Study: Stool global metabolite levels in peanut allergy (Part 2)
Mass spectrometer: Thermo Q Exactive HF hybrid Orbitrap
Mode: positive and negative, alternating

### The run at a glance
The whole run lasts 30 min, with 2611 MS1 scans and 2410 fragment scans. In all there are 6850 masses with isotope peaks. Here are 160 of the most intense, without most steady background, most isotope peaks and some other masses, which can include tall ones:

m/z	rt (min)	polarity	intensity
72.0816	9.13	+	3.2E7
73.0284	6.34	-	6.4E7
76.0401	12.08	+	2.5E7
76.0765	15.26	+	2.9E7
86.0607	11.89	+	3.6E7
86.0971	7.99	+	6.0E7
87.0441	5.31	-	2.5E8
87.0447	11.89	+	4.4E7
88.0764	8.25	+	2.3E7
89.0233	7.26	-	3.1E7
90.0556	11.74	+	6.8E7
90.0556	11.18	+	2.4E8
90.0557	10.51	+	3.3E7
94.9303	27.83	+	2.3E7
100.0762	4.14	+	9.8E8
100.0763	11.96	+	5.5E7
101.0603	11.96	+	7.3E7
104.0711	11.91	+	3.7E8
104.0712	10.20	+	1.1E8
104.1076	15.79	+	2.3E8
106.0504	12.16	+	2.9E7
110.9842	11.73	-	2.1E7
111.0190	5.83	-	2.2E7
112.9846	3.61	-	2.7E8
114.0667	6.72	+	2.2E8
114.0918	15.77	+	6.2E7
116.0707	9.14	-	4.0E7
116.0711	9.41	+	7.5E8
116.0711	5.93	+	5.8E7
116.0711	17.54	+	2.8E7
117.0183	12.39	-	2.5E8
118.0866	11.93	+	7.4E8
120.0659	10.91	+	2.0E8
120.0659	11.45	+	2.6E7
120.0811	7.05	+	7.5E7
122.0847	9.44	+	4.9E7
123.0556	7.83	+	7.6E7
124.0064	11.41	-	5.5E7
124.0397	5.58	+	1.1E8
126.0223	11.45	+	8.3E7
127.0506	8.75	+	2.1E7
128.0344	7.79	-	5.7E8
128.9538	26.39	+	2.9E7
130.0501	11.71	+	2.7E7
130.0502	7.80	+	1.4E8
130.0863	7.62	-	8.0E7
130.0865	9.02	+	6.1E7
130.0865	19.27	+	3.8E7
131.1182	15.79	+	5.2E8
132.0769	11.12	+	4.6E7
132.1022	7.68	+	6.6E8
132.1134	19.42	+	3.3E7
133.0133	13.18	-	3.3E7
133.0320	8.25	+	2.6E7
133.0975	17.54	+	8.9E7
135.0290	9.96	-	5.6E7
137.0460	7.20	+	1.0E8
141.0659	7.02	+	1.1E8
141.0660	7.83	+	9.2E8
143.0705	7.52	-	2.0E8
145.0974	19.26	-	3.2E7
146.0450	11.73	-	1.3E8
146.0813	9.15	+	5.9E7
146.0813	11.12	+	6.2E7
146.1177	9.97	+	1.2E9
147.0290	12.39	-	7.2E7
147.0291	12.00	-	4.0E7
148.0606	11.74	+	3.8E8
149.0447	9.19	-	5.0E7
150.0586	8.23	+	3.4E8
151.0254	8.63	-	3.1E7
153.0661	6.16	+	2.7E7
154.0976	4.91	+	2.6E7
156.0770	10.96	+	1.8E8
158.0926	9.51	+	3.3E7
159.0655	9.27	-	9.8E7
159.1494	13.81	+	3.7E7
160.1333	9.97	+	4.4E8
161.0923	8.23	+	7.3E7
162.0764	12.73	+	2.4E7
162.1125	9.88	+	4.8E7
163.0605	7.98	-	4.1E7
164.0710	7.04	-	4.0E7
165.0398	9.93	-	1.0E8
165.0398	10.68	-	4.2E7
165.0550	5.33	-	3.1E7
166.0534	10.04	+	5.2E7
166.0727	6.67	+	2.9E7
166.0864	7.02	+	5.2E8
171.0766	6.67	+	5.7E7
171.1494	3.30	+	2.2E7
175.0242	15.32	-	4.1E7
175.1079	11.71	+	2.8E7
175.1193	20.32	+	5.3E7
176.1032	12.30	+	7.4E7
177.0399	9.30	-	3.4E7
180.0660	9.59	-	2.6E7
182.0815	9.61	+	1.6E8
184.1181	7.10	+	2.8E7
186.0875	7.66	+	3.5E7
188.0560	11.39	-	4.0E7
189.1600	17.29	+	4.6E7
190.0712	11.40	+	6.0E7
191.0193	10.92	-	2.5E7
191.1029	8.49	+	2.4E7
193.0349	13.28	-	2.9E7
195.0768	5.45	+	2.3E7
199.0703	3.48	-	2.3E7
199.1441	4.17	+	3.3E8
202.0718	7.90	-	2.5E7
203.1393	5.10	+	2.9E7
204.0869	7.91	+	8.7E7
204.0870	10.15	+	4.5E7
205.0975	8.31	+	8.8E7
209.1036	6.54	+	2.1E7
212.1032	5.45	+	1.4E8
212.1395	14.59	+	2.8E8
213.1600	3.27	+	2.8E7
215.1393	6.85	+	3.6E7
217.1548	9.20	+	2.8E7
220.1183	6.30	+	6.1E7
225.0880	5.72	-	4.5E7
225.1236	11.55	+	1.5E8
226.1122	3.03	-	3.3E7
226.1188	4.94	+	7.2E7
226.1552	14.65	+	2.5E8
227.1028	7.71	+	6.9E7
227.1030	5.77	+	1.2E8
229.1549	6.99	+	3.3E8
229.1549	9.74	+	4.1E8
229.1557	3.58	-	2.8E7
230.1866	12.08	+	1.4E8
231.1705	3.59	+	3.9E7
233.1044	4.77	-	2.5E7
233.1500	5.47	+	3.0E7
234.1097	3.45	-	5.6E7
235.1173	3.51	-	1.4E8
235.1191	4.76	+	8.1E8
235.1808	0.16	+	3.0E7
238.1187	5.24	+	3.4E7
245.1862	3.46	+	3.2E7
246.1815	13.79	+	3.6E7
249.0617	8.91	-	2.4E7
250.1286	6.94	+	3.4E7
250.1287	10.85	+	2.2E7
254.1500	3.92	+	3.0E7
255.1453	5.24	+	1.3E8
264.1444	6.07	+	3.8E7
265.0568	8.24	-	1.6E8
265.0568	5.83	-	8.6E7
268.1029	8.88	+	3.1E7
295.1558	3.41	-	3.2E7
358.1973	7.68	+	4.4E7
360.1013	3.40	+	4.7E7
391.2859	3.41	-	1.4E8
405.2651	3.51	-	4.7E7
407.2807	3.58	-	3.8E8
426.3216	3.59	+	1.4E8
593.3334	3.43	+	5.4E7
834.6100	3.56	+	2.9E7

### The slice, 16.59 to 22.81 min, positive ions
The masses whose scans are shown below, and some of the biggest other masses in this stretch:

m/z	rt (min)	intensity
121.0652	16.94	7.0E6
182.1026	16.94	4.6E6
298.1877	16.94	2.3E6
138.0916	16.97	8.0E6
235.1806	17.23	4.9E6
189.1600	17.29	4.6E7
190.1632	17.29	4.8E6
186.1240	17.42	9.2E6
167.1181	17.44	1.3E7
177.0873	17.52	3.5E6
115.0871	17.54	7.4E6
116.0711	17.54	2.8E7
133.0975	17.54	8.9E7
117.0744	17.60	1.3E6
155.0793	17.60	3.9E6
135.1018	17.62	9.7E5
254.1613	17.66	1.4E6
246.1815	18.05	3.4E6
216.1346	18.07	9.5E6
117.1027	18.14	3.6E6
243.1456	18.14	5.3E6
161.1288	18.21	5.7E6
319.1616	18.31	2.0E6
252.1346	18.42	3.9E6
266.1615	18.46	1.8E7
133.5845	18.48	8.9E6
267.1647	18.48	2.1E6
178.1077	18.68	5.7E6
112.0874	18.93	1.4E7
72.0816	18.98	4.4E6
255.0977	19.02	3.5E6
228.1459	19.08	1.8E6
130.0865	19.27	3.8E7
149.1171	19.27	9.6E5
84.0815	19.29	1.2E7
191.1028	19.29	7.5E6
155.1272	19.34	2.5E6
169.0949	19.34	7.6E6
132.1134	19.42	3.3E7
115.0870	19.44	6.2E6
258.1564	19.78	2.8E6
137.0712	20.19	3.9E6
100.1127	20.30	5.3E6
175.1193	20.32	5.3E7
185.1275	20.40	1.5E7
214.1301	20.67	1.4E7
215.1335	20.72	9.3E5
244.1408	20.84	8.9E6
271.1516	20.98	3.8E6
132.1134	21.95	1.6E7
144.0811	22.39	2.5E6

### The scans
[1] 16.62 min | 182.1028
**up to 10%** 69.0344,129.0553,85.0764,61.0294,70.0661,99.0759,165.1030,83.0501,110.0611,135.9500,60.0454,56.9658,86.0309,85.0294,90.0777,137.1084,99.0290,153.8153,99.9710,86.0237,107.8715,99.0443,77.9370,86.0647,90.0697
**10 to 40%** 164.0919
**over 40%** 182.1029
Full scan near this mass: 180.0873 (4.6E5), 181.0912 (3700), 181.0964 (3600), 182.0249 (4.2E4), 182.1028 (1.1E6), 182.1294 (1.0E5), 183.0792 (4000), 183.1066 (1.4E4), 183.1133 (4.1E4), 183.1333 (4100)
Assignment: C6H16NO5+; most likely C6H15NO5 as [M+H]+. No structure assigned. Class: Organooxygen compounds.
Assigned peaks: m/z 60.0454 C2H6NO+ | m/z 61.0294 C2H5O2+ | m/z 69.0344 C4H5O+ | m/z 70.0661 C4H8N+ | m/z 83.0501 C5H7O+ | m/z 85.0294 C4H5O2+ | m/z 86.0237 C3H4NO2+ | m/z 99.0443 C5H7O2+ | m/z 110.0611 C6H8NO+ | m/z 129.0553 C6H9O3+ (2 H2O + NH3 lost) | m/z 164.0919 C6H14NO4+ (H2O lost) | m/z 182.1029 C6H16NO5+ (precursor)
Possible structures for C6H15NO5 [M+H]+ (probability): Glucamine, NCC(O)C(O)C(O)C(O)CO (47%) | 4-aminohexane-1,2,3,5,6-pentol, NC(C(O)CO)C(O)C(O)CO (4%) | 1-(methylamino)pentane-1,2,3,4,5-pentol, CNC(O)C(O)C(O)C(O)CO (3%) | not listed (46%)

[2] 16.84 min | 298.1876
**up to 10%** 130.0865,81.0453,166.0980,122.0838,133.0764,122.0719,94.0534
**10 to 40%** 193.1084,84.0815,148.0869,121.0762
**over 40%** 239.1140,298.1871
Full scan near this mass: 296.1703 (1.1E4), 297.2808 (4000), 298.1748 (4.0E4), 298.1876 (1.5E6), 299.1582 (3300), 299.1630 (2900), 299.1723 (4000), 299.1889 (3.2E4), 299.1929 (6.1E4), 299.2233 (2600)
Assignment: [M]+ of C13H24N5O3, probably Diphthamide, C[N+](C)(C)C(CCc1nc(CC(N)C(=O)O)c[nH]1)C(N)=O.
Assigned peaks: m/z 81.0453 C4H5N2+ | m/z 84.0815 C5H10N+ | m/z 121.0762 C7H9N2+ | m/z 122.0719 C6H8N3+ | m/z 130.0865 C6H12NO2+ | m/z 133.0764 C8H9N2+ | m/z 148.0869 C8H10N3+ | m/z 166.0980 C8H12N3O+ | m/z 193.1084 C9H13N4O+ | m/z 239.1140 C10H15N4O3+ (C3H9N lost) | m/z 298.1871 C13H24N5O3+ (precursor)
Possible structures for C13H24N5O3 [M]+ (probability): Diphthamide, C[N+](C)(C)C(CCc1nc(CC(N)C(=O)O)c[nH]1)C(N)=O (71%) | not listed (29%)

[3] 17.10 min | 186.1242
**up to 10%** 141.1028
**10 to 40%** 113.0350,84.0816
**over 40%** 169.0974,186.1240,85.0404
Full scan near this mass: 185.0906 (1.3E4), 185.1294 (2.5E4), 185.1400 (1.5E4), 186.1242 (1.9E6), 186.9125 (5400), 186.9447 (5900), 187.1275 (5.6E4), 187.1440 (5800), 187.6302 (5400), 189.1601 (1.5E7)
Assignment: Composition C8H16N3O2+; not identified further. Class: Carboxylic acids and derivatives.
Assigned peaks: m/z 84.0816 C5H10N+ | m/z 85.0404 C3H5N2O+ | m/z 113.0350 C4H5N2O2+ (C4H11N lost) | m/z 141.1028 C7H13N2O+ (CH3NO lost) | m/z 169.0974 C8H13N2O2+ (NH3 lost) | m/z 186.1240 C8H16N3O2+ (precursor)
Possible structures for C8H15N3O2 [M+H]+ (probability): NCCCCC1NC(=O)CNC1=O (34%) | not listed (66%)

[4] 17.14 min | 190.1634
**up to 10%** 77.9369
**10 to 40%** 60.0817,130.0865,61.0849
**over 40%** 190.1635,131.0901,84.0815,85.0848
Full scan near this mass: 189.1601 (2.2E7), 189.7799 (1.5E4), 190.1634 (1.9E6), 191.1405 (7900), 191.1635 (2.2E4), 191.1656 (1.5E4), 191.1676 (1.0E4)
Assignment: Composition C9H21N2O2+; not identified further. What was isolated is the M+1 isotope of that ion.

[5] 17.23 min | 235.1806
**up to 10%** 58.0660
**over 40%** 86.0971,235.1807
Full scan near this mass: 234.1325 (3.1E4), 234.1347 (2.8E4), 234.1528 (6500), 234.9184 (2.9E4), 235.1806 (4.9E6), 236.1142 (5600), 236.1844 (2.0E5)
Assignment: C14H23N2O+; most likely C14H22N2O as [M+H]+. No structure assigned.
Assigned peaks: m/z 58.0660 C3H8N+ | m/z 86.0971 C5H12N+ | m/z 235.1807 C14H23N2O+ (precursor)

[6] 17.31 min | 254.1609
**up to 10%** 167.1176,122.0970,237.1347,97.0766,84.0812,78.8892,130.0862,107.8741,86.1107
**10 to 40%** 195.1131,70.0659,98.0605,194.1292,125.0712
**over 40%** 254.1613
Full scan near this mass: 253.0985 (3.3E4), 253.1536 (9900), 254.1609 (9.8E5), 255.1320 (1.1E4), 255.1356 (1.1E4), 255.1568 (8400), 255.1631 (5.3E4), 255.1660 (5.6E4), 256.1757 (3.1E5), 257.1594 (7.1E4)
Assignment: [M+H]+ of C11H19N5O2; a weak lead is Verpacamide A, NC(N)=NCCCC1NC(=O)C2CCCN2C1=O or something close to it. Class: Carboxylic acids and derivatives.
Assigned peaks: m/z 70.0659 C4H8N+ | m/z 84.0812 C5H10N+ | m/z 97.0766 C5H9N2+ | m/z 98.0605 C5H8NO+ | m/z 122.0970 C8H12N+ | m/z 125.0712 C6H9N2O+ | m/z 130.0862 C6H12NO2+ | m/z 167.1176 C9H15N2O+ (C2H5N3O lost) | m/z 194.1292 C10H16N3O+ (CH4N2O lost) | m/z 195.1131 C10H15N2O2+ (CH5N3 lost) | m/z 237.1347 C11H17N4O2+ (NH3 lost) | m/z 254.1613 C11H20N5O2+ (precursor)

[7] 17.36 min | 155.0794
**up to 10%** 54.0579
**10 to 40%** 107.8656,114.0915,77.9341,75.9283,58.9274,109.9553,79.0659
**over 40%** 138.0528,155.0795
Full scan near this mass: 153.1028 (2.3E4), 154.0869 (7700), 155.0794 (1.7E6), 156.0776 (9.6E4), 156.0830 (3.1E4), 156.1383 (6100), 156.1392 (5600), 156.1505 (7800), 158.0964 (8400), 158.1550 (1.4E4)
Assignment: Tentative composition C5H12N2NaO2+.
Assigned peaks: m/z 138.0528 C5H9NNaO2+ (NH3 lost) | m/z 155.0795 C5H12N2NaO2+ (precursor)
Possible structures for C5H12N2O2 [M+Na]+ (probability): Ornithine, NCCCC(N)C(=O)O (15%) | not listed (85%)

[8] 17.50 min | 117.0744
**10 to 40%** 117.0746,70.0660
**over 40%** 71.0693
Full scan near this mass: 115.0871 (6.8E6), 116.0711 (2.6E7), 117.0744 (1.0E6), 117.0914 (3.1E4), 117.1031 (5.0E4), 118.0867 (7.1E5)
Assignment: Composition C5H10NO2+; not identified further. What was isolated is the M+1 isotope of that ion.

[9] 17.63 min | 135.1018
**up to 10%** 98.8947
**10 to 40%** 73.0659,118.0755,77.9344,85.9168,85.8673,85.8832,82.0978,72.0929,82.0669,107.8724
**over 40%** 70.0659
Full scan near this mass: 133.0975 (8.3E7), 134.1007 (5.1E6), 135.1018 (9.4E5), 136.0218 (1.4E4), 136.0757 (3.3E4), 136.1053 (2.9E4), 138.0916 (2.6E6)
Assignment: Losses from the precursor: NH3 to 118.0755. Fragments with one fitting formula: 73.0659 C4H9O+, 70.0659 C4H8N+. Often a marker: 70.0659 (proline immonium); isomers are possible.

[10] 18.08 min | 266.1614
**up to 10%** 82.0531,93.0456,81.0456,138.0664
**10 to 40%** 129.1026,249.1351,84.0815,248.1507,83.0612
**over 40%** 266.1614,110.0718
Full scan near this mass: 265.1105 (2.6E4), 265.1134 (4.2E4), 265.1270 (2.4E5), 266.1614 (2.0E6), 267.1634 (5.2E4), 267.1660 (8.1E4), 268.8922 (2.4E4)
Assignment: Composition C12H20N5O2+; not identified further. Class: Carboxylic acids and derivatives.
Assigned peaks: m/z 81.0456 C4H5N2+ | m/z 83.0612 C4H7N2+ | m/z 84.0815 C5H10N+ | m/z 93.0456 C5H5N2+ | m/z 110.0718 C5H8N3+ | m/z 129.1026 C6H13N2O+ | m/z 138.0664 C6H8N3O+ | m/z 248.1507 C12H18N5O+ (H2O lost) | m/z 249.1351 C12H17N4O2+ (NH3 lost) | m/z 266.1614 C12H20N5O2+ (precursor)

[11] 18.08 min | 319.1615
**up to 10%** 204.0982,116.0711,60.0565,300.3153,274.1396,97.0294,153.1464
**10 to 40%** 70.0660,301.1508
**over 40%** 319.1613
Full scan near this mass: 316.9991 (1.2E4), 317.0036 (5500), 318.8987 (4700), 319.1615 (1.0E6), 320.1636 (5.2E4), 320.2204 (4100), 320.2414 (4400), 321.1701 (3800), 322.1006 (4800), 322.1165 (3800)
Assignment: C12H23N4O6+; most likely C12H22N4O6 as [M+H]+. No structure assigned. Class: Carboxylic acids and derivatives.
Assigned peaks: m/z 70.0660 C4H8N+ | m/z 97.0294 C5H5O2+ | m/z 116.0711 C5H10NO2+ | m/z 204.0982 C7H14N3O4+ | m/z 274.1396 C11H20N3O5+ (CH3NO lost) | m/z 301.1508 C12H21N4O5+ (H2O lost) | m/z 319.1613 C12H23N4O6+ (precursor)
Possible structures for C12H22N4O6 [M+H]+ (probability): Imidazolone A, NC(CCCN=C1NC(=O)C(CC(O)C(O)CO)N1)C(=O)O (12%) | NC1=NC(CC(O)C(O)CO)C(=O)N1CCCC(N)C(=O)O (10%) | NC(CCCN=C1NC(C(=O)O)CC(C(O)CO)N1)C(=O)O (in silico) (3%) | NC(CCCN=C1NCC(C(=O)C(O)C(O)CO)N1)C(=O)O (in silico) (3%) | not listed (72%)

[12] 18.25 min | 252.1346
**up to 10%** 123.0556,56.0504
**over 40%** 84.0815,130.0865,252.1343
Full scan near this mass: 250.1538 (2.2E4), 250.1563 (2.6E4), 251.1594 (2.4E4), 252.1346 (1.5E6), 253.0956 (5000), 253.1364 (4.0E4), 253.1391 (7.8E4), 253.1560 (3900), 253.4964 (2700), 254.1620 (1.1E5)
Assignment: Tentative formulas, best first: C12H18N3O3+, score 0.66. If right, neutral C12H17N3O3, [M+H]+. If C12H18N3O3+: assigned ions: 130.0865 C6H12NO2+, 123.0556 C6H7N2O+, 84.0815 C5H10N+, 56.0504 C3H6N+.

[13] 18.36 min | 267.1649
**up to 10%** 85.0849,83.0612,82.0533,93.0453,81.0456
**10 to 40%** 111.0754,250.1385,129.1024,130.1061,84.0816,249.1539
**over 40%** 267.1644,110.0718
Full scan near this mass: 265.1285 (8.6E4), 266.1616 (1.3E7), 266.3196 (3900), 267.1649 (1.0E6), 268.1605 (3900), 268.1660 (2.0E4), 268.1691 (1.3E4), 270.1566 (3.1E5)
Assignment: Tentative composition C12H20N5O2+. What was isolated is the M+1 isotope of that ion.

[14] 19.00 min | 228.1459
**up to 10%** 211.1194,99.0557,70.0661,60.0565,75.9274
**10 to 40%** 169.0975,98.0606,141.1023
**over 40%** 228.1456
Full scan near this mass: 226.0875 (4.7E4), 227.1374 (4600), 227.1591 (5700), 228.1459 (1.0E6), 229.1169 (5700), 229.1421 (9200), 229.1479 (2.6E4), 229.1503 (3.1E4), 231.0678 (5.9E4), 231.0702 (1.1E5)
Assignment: C9H18N5O2+; most likely C9H17N5O2 as [M+H]+. No structure assigned. Class: Carboxylic acids and derivatives.
Assigned peaks: m/z 70.0661 C4H8N+ | m/z 98.0606 C5H8NO+ | m/z 99.0557 C4H7N2O+ | m/z 141.1023 C7H13N2O+ (C2H5N3O lost) | m/z 169.0975 C8H13N2O2+ (CH5N3 lost) | m/z 211.1194 C9H15N4O2+ (NH3 lost) | m/z 228.1456 C9H18N5O2+ (precursor)
Possible structures for C9H17N5O2 [M+H]+ (probability): CC1NC(=O)C(CCCNC(=N)N)NC1=O (in silico) (15%) | not listed (85%)

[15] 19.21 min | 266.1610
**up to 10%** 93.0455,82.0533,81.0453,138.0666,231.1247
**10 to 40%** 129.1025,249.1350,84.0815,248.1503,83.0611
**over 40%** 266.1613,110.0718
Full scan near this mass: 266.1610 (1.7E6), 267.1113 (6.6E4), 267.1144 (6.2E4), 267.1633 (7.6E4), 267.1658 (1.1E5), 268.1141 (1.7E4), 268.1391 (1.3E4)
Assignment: Composition C12H20N5O2+; not identified further. Class: Carboxylic acids and derivatives.
Assigned peaks: m/z 81.0453 C4H5N2+ | m/z 83.0611 C4H7N2+ | m/z 84.0815 C5H10N+ | m/z 93.0455 C5H5N2+ | m/z 110.0718 C5H8N3+ | m/z 129.1025 C6H13N2O+ | m/z 138.0666 C6H8N3O+ | m/z 231.1247 C12H15N4O+ (H2O + NH3 lost) | m/z 248.1503 C12H18N5O+ (H2O lost) | m/z 249.1350 C12H17N4O2+ (NH3 lost) | m/z 266.1613 C12H20N5O2+ (precursor)

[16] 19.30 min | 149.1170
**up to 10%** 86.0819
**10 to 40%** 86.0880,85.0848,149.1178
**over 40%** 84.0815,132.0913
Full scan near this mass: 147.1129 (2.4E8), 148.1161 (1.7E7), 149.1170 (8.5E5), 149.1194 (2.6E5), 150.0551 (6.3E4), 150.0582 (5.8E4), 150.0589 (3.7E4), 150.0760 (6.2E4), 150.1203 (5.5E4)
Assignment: Losses from the precursor: NH3 to 132.0913. Fragments with one fitting formula: 84.0815 C5H10N+. Often a marker: 84.0815 (lysine or pipecolate immonium); isomers are possible.

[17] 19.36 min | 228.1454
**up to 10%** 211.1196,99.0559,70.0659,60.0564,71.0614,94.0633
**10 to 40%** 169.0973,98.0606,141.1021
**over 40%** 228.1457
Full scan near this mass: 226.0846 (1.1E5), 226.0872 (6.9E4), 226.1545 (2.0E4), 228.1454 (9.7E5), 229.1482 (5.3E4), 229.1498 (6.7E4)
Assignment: C9H18N5O2+; most likely C9H17N5O2 as [M+H]+. No structure assigned. Class: Carboxylic acids and derivatives.
Assigned peaks: m/z 70.0659 C4H8N+ | m/z 71.0614 C3H7N2+ | m/z 98.0606 C5H8NO+ | m/z 99.0559 C4H7N2O+ | m/z 141.1021 C7H13N2O+ (C2H5N3O lost) | m/z 169.0973 C8H13N2O2+ (CH5N3 lost) | m/z 211.1196 C9H15N4O2+ (NH3 lost) | m/z 228.1457 C9H18N5O2+ (precursor)
Possible structures for C9H17N5O2 [M+H]+ (probability): CC1NC(=O)C(CCCNC(=N)N)NC1=O (in silico) (15%) | not listed (85%)

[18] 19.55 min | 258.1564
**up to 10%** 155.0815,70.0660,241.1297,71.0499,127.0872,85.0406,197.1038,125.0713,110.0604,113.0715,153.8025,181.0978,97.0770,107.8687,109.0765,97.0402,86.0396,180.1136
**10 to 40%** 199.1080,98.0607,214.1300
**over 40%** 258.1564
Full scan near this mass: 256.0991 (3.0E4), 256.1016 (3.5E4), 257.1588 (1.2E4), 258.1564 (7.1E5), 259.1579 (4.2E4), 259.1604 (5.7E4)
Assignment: C10H20N5O3+; most likely C10H19N5O3 as [M+H]+. No structure assigned.
Assigned peaks: m/z 70.0660 C4H8N+ | m/z 71.0499 C4H7O+ | m/z 85.0406 C3H5N2O+ | m/z 97.0402 C4H5N2O+ | m/z 97.0770 C5H9N2+ | m/z 98.0607 C5H8NO+ | m/z 109.0765 C6H9N2+ | m/z 110.0604 C6H8NO+ | m/z 113.0715 C5H9N2O+ | m/z 125.0713 C6H9N2O+ | m/z 127.0872 C6H11N2O+ | m/z 155.0815 C7H11N2O2+ | m/z 180.1136 C9H14N3O+ (CH6N2O2 lost) | m/z 181.0978 C9H13N2O2+ (CH7N3O lost) | m/z 197.1038 C8H13N4O2+ (C2H7NO lost) | m/z 199.1080 C9H15N2O3+ (CH5N3 lost) | m/z 214.1300 C8H16N5O2+ (C2H4O lost) | m/z 241.1297 C10H17N4O3+ (NH3 lost) | m/z 258.1564 C10H20N5O3+ (precursor)
Possible structures for C10H19N5O3 [M+H]+ (probability): CC(O)C1NC(=O)C(CCCNC(=N)N)NC1=O (in silico) (22%) | not listed (78%)

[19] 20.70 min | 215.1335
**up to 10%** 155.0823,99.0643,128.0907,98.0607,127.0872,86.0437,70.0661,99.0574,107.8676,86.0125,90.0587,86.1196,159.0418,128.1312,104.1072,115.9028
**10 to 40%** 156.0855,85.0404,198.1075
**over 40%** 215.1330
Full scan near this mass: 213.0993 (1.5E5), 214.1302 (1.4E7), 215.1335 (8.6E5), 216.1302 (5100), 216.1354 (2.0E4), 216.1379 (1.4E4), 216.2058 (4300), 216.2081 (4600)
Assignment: Losses from the precursor: NH3 to 198.1075. Fragments with one fitting formula: 70.0661 C4H8N+.

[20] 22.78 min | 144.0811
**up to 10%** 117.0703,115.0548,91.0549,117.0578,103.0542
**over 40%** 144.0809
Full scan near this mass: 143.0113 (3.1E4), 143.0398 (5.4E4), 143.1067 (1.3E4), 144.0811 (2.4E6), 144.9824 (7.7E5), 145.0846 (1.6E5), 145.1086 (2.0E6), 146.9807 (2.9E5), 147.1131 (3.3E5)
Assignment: Composition C10H10N+; not identified further.
Assigned peaks: m/z 91.0549 C7H7+ (C3H3N lost) | m/z 103.0542 C8H7+ (C2H3N lost) | m/z 115.0548 C9H7+ (CH3N lost) | m/z 117.0578 C8H7N+• | m/z 117.0703 C9H9+ (HCN lost) | m/z 144.0809 C10H10N+ (precursor)

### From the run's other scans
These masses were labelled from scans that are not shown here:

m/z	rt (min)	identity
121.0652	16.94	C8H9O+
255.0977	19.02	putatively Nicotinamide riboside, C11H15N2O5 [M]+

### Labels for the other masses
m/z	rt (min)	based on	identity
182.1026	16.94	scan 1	probably C6H15NO5 [M+H]+
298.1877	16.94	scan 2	likely Diphthamide, C13H24N5O3 [M]+
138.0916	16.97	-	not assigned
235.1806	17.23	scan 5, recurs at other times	probably C14H22N2O [M+H]+ (perhaps background, or a peak's tail)
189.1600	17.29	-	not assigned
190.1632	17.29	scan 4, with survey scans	probably an isotope peak of 189.1600
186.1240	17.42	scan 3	C8H16N3O2+
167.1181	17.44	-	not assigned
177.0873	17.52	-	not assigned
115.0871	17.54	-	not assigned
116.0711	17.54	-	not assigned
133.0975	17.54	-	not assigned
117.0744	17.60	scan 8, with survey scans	probably an isotope peak of 116.0711
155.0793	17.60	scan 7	tentatively C5H12N2NaO2+
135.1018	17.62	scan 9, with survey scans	probably an isotope peak of 133.0975
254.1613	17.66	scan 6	tentatively Verpacamide A or an isomer, C11H19N5O2 [M+H]+
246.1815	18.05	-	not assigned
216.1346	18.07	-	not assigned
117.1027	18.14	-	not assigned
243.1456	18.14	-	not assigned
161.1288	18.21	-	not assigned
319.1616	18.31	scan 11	probably C12H22N4O6 [M+H]+
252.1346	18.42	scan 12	not assigned
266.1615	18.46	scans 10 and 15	C12H20N5O2+
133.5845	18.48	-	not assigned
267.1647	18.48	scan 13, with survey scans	probably an isotope peak of 266.1615
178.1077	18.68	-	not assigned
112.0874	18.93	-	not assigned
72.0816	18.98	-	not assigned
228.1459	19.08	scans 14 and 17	probably C9H17N5O2 [M+H]+
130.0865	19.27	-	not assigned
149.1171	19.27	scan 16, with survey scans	probably an isotope peak of 147.1130
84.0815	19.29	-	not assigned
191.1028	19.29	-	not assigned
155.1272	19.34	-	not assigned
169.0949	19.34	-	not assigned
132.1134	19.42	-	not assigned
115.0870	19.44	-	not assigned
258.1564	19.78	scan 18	probably C10H19N5O3 [M+H]+
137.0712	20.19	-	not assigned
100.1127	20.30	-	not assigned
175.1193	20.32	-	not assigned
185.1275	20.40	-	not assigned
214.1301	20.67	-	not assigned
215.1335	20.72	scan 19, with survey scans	probably an isotope peak of 214.1301
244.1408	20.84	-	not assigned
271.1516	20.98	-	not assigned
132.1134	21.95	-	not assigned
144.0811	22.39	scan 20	C10H10N+